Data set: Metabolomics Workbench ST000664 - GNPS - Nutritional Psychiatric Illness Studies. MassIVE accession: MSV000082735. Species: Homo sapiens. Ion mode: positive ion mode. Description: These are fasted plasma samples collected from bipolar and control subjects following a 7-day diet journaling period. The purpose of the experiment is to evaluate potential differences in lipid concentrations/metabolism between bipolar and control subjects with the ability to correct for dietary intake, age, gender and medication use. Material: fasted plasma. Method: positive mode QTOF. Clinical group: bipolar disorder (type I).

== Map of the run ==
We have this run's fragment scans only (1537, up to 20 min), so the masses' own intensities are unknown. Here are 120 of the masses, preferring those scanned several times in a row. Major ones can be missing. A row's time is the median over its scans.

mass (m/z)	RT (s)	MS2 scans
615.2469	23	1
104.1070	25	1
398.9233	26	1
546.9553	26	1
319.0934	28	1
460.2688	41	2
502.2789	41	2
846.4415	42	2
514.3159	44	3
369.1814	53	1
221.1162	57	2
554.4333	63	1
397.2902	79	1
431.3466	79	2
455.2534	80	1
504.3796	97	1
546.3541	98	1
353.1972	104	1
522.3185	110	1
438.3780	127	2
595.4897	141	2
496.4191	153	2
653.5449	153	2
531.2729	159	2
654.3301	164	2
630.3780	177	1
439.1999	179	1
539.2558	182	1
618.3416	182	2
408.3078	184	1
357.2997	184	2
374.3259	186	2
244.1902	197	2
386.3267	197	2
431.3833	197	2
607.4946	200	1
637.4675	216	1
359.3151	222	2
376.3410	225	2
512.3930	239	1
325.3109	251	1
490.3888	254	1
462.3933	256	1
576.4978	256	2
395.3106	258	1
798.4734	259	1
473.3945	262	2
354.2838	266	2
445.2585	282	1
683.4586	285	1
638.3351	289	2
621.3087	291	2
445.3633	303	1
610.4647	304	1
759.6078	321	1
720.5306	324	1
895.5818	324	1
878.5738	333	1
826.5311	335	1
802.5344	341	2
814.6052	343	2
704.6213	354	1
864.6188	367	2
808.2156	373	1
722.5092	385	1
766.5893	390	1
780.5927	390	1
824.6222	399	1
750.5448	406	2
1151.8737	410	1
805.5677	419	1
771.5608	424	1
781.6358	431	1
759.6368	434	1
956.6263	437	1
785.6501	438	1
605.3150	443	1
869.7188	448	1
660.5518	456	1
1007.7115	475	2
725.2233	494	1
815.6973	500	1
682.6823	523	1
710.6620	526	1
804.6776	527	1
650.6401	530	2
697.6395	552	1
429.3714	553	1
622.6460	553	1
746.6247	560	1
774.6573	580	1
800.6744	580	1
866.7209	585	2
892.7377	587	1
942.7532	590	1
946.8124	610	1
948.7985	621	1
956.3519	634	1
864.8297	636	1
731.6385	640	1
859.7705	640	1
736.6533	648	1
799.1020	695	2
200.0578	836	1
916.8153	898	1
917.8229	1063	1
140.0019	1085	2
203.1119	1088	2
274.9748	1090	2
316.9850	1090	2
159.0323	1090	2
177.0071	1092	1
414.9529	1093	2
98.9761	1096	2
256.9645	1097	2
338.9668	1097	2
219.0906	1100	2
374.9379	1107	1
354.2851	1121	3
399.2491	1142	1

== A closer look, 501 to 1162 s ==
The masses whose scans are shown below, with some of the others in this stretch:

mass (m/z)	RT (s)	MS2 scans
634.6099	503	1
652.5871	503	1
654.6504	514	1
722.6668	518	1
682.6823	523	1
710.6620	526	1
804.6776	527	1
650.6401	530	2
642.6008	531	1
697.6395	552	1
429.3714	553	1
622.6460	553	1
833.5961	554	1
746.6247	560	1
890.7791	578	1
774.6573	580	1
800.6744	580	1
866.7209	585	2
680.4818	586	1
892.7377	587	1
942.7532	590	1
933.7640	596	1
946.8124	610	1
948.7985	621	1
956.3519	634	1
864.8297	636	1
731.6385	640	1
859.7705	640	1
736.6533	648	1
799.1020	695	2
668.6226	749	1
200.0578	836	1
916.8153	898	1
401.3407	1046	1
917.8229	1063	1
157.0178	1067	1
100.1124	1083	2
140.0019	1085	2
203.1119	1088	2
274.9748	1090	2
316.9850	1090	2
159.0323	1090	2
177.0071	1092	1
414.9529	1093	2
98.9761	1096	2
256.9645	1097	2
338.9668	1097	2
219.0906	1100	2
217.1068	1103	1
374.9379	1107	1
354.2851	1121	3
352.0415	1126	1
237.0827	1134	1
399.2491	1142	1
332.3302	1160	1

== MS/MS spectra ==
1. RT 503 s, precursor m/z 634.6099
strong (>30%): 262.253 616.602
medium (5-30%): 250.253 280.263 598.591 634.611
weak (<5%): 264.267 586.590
Ion formula C41H80NO3+; adduct and structure open. Estimated probability 1.00.
Fragment ions: 250.253 = C17H32N+ | 262.253 = C18H32N+ | 280.263 = C18H34NO+ | 598.591 = C41H76NO+ | 616.602 = C41H78NO2+ | 634.611 = precursor

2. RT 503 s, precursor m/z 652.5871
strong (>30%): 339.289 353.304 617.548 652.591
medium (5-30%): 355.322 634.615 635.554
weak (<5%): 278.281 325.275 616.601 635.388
diacylglycerol; DG 18:1_19:1; C40H74O5; [M+NH4]+.
Fragment ions: 339.289 = C21H39O3+ | 353.304 = C22H41O3+ | 355.322 = C22H43O3+ | 652.591 = precursor

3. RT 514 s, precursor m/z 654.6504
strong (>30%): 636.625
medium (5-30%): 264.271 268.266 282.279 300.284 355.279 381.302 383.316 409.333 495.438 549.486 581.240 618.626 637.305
Formula candidates: C45H84NO+ 0.18. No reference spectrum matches.

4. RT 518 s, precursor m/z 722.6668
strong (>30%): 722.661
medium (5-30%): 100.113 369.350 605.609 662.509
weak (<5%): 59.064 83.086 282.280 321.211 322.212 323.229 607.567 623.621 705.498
Fragments with one fitting formula: 100.113 C6H14N+, 83.086 C6H11+. No formula scored well. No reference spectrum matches.

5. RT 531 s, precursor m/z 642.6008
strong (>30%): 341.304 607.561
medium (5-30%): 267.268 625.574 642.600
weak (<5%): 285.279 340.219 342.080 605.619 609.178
Lipid DG 18:0_18:0 (C39H76O5, [M+NH4]+), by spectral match. Class: diacylglycerol.
Fragment ions: 267.268 = C18H35O+ | 285.279 = C18H37O2+ | 341.304 = C21H41O3+ | 642.600 = precursor

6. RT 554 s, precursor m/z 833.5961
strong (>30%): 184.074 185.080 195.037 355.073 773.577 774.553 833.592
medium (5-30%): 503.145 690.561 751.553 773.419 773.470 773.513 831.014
Neutral losses: C2H4O2 to 773.577. No formula scored well. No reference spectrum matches.

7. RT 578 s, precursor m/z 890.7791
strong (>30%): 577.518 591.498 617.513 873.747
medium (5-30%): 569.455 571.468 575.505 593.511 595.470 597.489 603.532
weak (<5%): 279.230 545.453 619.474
Ion formula C55H104NO7+; adduct and structure open. Estimated probability 0.99. Likely class: Glycerolipids.
Fragment ions: 575.505 = C37H67O4+ | 577.518 = C37H69O4+ | 591.498 = C37H67O5+ | 603.532 = C39H71O4+ | 617.513 = C39H69O5+

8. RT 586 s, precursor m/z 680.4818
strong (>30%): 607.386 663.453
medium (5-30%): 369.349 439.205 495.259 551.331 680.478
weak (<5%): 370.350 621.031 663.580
[M+NH4]+ of C42H63O4P; probably Tris(2,4-di-tert-butylphenyl)phosphate, CC(C)(C)c1ccc(OP(=O)(Oc2ccc(C(C)(C)C)cc2C(C)(C)C)Oc2ccc(C(C)(C)C)cc2C(C)(C)C)c(C(C)(C)C)c1 or a near isomer. Estimated probability 0.78. Likely class: Organic phosphoric acids and derivatives.
Fragment ions: 439.205 = C26H32O4P+ | 551.331 = C34H48O4P+ | 663.453 = C42H64O4P+ | 680.478 = precursor
Chance of each structure for C42H63O4P [M+NH4]+: Tris(2,4-di-tert-butylphenyl)phosphate, CC(C)(C)c1ccc(OP(=O)(Oc2ccc(C(C)(C)C)cc2C(C)(C)C)Oc2ccc(C(C)(C)C)cc2C(C)(C)C)c(C(C)(C)C)c1 (0.36) | tris(3,5-ditert-butylphenyl) phosphate, CC(C)(C)c1cc(OP(=O)(Oc2cc(C(C)(C)C)cc(C(C)(C)C)c2)Oc2cc(C(C)(C)C)cc(C(C)(C)C)c2)cc(C(C)(C)C)c1 (0.04) | none of these (0.60)

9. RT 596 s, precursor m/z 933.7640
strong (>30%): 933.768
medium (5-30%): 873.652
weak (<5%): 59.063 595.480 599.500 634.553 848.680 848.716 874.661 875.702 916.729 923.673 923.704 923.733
Tentative composition C59H101N2O6+. This ion alone may not settle the call.

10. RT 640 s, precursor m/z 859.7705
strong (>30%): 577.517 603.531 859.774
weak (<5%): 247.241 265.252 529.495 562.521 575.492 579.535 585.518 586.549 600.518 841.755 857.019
Tentative composition C55H103O6+.
Fragment ions: 577.517 = C37H69O4+ | 579.535 = C37H71O4+ | 859.774 = precursor

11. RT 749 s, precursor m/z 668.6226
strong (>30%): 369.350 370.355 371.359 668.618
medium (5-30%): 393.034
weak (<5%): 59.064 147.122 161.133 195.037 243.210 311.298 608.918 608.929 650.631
Tentative composition C45H80NO2+. What was isolated is the M+2 isotope of that ion.

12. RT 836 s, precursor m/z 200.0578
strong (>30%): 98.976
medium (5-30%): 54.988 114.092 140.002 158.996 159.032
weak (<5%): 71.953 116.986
Likely calcium adduct ion: CaC7H14NO3+. Estimated probability 0.58.

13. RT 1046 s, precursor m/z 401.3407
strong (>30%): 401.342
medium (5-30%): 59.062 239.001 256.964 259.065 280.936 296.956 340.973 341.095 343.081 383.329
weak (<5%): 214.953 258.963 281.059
Tentative composition C27H45O2+. This scan alone may not settle the call.

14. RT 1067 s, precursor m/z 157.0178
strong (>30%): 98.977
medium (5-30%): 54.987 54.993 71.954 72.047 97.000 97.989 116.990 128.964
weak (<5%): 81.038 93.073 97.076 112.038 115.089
Likely inorganic or metal-containing ion. Estimated probability 0.80.

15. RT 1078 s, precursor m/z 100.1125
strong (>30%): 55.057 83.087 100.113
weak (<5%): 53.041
Ion formula C6H14N+; adduct and structure open.

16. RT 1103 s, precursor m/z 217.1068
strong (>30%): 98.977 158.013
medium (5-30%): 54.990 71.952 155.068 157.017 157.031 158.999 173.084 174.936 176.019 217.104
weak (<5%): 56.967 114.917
Tentative composition C10H17O5+. This spectrum alone may not be enough to confirm it.

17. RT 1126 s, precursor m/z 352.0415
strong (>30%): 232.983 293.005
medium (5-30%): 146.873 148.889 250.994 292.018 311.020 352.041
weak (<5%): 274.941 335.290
No formula scored well. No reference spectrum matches.

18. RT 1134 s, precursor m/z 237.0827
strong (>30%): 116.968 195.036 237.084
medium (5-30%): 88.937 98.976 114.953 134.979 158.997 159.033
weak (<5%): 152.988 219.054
Likely inorganic or metal-containing ion. Estimated probability 0.93.

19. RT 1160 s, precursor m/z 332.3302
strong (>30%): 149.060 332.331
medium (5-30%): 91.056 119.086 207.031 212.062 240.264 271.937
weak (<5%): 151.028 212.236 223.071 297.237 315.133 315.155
Tentative composition C23H42N+. This spectrum alone may not be enough to confirm it.

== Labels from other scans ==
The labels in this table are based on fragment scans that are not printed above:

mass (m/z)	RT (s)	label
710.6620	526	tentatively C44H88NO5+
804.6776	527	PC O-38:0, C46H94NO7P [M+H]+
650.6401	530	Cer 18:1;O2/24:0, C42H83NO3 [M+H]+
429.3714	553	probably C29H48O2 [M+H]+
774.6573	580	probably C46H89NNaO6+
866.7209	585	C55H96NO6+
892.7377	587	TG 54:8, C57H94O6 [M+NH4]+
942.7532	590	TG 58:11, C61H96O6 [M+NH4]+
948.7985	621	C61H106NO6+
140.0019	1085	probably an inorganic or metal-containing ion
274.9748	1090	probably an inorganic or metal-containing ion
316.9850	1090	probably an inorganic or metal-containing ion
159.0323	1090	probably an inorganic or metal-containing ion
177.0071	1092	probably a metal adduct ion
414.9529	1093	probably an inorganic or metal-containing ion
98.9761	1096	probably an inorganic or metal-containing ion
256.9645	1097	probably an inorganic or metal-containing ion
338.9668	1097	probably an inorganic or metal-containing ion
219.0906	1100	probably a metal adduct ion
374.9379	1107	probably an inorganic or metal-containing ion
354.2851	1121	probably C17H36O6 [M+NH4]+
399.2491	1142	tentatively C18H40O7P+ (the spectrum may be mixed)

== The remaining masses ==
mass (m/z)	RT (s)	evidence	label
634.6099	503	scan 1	C41H80NO3+
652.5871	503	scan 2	DG 18:1_19:1, C40H74O5 [M+NH4]+
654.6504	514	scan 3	no label
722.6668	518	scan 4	no label
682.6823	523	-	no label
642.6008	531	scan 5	putatively DG 18:0_18:0, C39H76O5 [M+NH4]+
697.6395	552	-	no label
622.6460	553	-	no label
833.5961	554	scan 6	no label
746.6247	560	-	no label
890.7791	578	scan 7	C55H104NO7+
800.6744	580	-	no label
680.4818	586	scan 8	likely Tris(2,4-di-tert-butylphenyl)phosphate or an isomer, C42H63O4P [M+NH4]+, usually a lab contaminant
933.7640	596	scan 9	tentatively C59H101N2O6+
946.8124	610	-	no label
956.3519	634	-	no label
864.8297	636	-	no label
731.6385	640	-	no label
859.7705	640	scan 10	tentatively C55H103O6+
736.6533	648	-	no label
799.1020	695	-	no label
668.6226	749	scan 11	perhaps an isotope peak of C45H80NO2+
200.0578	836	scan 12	probably a calcium adduct ion
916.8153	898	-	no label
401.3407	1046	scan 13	tentatively C27H45O2+
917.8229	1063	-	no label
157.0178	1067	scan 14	probably an inorganic or metal-containing ion
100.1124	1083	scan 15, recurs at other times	probably C6H14N+ (perhaps background, or a peak's tail)
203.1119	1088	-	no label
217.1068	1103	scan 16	tentatively C10H17O5+
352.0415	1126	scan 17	no label
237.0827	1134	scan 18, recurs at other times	probably an inorganic or metal-containing ion (perhaps background, or a peak's tail)
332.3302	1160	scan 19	tentatively C23H42N+